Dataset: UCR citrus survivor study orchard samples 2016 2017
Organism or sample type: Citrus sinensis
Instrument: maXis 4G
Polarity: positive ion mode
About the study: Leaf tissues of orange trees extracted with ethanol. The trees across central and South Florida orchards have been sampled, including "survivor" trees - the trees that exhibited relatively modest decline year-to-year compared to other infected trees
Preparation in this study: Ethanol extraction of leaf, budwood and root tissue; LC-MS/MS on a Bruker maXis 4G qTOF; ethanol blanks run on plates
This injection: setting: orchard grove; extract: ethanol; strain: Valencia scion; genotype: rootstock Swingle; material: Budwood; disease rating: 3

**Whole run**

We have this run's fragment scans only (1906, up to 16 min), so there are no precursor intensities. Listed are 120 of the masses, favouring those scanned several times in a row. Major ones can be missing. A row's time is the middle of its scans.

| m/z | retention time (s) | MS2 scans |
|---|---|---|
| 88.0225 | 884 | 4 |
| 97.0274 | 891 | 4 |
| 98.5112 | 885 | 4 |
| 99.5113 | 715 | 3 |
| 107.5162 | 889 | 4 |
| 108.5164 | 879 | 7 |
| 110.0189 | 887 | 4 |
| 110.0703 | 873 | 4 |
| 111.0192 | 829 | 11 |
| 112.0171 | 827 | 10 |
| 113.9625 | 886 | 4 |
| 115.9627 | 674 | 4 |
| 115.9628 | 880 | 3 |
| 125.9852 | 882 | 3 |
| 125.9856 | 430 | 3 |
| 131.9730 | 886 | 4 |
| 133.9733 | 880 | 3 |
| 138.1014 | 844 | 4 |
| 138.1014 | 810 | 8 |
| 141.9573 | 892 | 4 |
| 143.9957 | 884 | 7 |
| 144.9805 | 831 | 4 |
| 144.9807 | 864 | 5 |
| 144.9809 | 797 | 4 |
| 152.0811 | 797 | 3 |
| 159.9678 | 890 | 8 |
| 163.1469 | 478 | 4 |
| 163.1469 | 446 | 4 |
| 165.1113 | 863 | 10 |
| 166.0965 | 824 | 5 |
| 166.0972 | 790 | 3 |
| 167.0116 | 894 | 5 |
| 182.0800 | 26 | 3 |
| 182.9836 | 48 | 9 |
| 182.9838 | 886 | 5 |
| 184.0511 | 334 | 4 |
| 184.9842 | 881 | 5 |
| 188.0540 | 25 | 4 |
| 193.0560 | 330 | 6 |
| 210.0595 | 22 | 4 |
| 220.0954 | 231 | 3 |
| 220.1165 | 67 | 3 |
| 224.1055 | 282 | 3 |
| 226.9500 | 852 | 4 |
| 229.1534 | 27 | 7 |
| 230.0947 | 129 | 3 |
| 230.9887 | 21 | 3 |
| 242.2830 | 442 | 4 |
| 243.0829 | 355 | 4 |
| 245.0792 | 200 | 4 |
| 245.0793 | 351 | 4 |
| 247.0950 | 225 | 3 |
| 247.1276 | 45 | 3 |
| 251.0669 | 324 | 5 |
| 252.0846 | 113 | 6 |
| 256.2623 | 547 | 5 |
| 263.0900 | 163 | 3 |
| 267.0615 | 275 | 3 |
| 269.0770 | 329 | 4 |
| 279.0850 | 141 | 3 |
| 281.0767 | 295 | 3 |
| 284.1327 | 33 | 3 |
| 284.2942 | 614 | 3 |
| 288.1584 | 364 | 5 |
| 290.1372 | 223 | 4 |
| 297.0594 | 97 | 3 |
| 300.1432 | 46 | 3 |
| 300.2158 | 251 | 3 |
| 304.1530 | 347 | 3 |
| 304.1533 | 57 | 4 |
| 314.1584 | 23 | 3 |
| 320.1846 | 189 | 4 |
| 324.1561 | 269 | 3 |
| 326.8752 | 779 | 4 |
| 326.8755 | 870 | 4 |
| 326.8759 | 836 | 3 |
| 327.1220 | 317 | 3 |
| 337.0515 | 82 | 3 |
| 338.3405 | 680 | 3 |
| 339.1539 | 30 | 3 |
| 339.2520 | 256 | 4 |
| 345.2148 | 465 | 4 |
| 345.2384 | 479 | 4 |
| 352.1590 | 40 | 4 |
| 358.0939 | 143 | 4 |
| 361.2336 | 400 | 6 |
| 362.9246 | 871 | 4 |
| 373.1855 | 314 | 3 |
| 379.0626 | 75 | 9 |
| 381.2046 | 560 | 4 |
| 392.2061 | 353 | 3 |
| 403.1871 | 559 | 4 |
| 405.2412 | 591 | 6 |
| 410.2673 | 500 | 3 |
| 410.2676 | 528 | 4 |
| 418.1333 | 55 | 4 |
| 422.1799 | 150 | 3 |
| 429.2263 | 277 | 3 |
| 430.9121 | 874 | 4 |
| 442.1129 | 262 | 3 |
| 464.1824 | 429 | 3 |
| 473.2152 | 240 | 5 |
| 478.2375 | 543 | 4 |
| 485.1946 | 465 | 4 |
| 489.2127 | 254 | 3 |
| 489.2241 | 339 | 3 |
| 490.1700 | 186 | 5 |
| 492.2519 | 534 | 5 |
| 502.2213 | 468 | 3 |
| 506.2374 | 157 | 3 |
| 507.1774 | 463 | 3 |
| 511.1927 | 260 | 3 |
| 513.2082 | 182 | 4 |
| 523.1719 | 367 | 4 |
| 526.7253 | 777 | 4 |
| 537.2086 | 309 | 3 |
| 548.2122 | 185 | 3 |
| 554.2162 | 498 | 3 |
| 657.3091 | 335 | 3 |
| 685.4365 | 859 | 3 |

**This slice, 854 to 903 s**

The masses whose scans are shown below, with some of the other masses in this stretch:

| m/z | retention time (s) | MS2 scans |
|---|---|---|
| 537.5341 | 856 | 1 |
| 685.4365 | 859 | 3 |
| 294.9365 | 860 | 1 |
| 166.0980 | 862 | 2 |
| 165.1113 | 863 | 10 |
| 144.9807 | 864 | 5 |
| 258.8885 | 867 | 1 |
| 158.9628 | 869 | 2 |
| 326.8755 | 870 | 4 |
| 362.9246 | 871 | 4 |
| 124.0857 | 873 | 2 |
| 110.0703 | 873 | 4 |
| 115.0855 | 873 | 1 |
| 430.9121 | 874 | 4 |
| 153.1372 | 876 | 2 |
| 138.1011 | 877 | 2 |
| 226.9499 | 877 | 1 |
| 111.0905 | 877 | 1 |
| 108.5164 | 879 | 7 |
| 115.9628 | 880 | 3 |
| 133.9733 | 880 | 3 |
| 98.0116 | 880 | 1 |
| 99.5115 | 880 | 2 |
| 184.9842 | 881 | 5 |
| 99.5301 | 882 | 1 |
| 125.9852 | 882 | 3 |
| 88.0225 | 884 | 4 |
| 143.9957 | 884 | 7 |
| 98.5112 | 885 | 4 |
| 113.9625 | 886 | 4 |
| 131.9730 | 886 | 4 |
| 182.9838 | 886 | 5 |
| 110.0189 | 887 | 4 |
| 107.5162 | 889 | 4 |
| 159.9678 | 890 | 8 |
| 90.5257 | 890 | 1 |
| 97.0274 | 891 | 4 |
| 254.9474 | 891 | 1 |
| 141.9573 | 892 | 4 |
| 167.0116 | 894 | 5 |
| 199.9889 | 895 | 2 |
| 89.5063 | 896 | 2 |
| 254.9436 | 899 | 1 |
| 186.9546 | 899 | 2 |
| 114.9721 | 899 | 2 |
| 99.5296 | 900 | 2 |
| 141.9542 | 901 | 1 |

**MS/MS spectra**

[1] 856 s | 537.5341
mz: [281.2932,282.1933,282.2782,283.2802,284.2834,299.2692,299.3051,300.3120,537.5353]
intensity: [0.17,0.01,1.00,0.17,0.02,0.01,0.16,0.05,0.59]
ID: Tentatively N-[2-(hexadecanoylamino)ethyl]hexadecanamide, CCCCCCCCCCCCCCCC(=O)NCCNC(=O)CCCCCCCCCCCCCCC or a related isomer (C34H68N2O2, [M+H]+). Class: Fatty Acyls.
Peak formulas, by exact mass: m/z 537.5353 precursor; m/z 299.3051 C18H39N2O+; m/z 282.2782 C18H36NO+; m/z 281.2932 C18H37N2+

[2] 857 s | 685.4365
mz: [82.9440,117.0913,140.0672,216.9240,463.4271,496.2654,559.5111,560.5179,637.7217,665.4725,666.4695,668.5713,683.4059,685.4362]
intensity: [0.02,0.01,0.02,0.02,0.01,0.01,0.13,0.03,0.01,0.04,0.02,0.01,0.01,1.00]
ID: Tentative composition C42H63NaO4P+. This ion alone may not settle the call.

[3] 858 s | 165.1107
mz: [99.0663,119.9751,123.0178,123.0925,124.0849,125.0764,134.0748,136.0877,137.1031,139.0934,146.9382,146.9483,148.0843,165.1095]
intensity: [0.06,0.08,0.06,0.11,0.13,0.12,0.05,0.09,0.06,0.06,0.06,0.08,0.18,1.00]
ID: Tentative composition C6H14N4Na+. The call may need more than this one scan.

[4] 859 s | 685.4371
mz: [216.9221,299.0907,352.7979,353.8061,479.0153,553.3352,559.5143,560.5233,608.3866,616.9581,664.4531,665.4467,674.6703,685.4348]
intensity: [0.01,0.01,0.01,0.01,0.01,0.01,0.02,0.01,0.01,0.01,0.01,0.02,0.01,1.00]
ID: Tentative composition C42H63NaO4P+. This ion alone may not settle the call.

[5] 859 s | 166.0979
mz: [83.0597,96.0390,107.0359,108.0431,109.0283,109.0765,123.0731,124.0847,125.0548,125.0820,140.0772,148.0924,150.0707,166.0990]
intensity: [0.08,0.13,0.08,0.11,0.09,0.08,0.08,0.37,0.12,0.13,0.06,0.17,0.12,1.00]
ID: Small ions: 109.0765 C6H9N2+, 83.0597 C4H7N2+.

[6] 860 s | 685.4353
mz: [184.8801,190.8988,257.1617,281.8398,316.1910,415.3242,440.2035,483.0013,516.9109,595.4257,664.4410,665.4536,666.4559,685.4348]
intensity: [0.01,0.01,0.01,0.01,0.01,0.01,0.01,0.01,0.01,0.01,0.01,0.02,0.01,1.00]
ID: Tentative composition C42H63NaO4P+. This ion alone may not settle the call.

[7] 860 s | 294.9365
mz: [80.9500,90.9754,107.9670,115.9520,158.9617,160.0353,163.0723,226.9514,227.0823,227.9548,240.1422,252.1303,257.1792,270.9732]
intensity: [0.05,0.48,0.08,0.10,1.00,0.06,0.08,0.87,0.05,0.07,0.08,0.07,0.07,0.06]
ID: Likely salt cluster ion.

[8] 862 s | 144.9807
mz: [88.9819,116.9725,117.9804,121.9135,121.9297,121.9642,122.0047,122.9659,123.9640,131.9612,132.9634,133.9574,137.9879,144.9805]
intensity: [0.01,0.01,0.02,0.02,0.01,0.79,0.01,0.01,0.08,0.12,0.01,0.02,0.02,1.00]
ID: Likely inorganic or metal-containing ion.

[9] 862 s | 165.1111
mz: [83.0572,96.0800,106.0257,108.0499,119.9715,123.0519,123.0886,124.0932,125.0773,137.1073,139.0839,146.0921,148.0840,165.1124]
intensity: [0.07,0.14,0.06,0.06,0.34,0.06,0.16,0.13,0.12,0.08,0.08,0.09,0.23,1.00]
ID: Precursor loses NH3 to 148.0840. Small ions: 96.0800 C6H10N+.

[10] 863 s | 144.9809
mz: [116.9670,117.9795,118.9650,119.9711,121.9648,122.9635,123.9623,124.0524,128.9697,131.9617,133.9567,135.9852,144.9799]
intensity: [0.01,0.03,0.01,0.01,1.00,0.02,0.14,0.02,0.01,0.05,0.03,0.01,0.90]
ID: Likely inorganic or metal-containing ion.

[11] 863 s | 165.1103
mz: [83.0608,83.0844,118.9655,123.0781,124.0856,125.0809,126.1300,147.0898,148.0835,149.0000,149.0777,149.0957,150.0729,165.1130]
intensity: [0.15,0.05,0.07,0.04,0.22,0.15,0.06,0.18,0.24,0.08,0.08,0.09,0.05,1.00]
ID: Possibly a dimer of the ion at 83.0608. Precursor loses NH3 to 148.0835. Small ions: 83.0608 C4H7N2+.

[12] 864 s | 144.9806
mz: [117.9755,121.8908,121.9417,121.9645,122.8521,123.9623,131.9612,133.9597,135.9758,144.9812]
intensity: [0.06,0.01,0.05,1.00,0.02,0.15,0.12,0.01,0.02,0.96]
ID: Likely inorganic or metal-containing ion.

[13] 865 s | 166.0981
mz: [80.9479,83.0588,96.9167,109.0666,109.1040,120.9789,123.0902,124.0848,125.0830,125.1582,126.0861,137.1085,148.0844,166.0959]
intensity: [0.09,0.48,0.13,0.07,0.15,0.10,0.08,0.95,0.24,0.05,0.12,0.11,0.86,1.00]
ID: Tentative composition C8H12N3O+. A better scan would help confirm this.
Ranked candidates for C8H11N3O [M+H]+: 0.06 N-(2,5-dimethylpyrimidin-4-yl)acetamide, CC(=O)Nc1nc(C)ncc1C (in silico); 0.03 CC(=O)Nc1cnc(C)nc1C (in silico); 0.03 CC(=O)Nc1nc(C)cnc1C (in silico); 0.88 none of these
Peak formulas, by exact mass: m/z 166.0959 precursor; m/z 148.0844 C8H10N3+ (loss of H2O); m/z 124.0848 C6H10N3+ (loss of C2H2O); m/z 123.0902 C7H11N2+ (loss of HNCO); m/z 83.0588 C4H7N2+ (loss of C4H5NO)

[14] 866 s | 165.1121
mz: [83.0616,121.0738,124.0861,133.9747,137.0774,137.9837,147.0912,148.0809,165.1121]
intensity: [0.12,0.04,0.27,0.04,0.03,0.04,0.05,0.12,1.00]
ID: Tentative composition C8H13N4+. A better scan would help confirm this.

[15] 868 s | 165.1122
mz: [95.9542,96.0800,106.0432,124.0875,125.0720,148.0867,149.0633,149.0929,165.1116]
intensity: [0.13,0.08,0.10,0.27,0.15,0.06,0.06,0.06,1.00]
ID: Tentative composition C8H13N4+. A better scan would help confirm this.

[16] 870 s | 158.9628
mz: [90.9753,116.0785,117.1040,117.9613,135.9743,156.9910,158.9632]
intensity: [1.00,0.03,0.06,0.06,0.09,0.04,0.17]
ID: Likely salt cluster ion.

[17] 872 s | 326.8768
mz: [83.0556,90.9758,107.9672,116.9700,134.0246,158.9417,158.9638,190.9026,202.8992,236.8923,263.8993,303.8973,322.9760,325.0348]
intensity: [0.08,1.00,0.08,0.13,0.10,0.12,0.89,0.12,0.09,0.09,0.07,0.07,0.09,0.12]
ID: Likely inorganic or metal-containing ion. A better scan would help confirm this.

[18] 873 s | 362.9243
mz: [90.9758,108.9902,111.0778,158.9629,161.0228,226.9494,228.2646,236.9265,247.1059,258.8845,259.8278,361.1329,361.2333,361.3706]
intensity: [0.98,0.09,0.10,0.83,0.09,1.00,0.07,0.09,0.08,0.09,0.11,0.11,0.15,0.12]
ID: Likely salt cluster ion.

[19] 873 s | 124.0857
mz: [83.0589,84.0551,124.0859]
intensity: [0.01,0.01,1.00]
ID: Composition C6H10N3+; not identified further. Class: Diazines. A better scan would help confirm this.
Peak formulas, by exact mass: m/z 124.0859 precursor; m/z 84.0551 C3H6N3+ (loss of C3H4); m/z 83.0589 C4H7N2+ (loss of C2H3N)

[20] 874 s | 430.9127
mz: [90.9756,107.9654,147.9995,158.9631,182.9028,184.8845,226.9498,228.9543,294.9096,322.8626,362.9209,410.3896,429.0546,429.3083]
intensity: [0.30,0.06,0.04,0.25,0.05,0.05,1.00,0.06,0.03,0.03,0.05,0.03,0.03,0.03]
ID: Likely salt cluster ion.

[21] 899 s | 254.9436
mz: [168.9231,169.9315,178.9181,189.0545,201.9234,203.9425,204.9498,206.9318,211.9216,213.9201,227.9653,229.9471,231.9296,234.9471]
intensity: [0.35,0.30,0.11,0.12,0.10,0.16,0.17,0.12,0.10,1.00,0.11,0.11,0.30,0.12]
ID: No annotation.

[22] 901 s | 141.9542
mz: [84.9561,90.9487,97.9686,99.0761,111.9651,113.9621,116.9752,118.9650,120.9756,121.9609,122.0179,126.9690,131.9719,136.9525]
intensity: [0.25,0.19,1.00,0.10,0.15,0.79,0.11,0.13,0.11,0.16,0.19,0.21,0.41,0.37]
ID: Likely inorganic or metal-containing ion.

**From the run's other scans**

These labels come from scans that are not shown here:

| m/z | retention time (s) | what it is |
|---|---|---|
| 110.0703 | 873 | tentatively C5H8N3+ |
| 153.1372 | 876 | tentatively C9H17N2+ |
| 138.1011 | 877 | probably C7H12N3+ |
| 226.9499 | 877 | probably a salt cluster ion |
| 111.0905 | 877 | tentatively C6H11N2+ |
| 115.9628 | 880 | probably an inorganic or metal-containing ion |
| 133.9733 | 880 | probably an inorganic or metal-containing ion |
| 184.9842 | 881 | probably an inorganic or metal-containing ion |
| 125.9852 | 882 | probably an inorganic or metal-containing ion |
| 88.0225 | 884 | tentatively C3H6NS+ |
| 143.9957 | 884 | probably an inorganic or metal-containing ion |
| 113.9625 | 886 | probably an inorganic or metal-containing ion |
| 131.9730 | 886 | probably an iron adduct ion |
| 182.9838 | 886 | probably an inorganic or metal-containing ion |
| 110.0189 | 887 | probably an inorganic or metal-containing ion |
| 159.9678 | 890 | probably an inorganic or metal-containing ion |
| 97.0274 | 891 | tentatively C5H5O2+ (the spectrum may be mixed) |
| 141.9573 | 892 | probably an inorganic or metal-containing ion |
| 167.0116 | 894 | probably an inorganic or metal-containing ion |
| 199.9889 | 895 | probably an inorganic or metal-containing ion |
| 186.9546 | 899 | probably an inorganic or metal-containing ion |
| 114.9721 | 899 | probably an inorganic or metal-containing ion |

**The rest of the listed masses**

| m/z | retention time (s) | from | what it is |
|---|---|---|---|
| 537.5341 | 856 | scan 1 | tentatively N-[2-(hexadecanoylamino)ethyl]hexadecanamide or an isomer, C34H68N2O2 [M+H]+, usually a lab contaminant |
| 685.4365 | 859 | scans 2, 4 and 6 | tentatively C42H63NaO4P+ |
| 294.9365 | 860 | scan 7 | probably a salt cluster ion |
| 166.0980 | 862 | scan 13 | tentatively C8H12N3O+ |
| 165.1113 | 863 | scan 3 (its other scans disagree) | tentatively C6H14N4Na+ |
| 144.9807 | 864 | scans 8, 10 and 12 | probably an inorganic or metal-containing ion |
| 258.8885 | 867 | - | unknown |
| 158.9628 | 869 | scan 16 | probably a salt cluster ion |
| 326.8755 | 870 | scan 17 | probably an inorganic or metal-containing ion |
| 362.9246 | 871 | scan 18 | probably a salt cluster ion |
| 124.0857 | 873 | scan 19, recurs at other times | probably C6H10N3+ (perhaps background, or a peak's tail) |
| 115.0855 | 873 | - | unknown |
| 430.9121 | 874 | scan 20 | probably a salt cluster ion |
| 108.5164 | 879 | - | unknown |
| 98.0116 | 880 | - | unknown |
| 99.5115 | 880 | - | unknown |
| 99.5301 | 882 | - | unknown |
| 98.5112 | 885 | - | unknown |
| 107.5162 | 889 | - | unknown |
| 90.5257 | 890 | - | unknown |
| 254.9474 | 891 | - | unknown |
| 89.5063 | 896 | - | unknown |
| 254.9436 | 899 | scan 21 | unknown |
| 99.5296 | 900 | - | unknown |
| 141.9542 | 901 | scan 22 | probably an inorganic or metal-containing ion |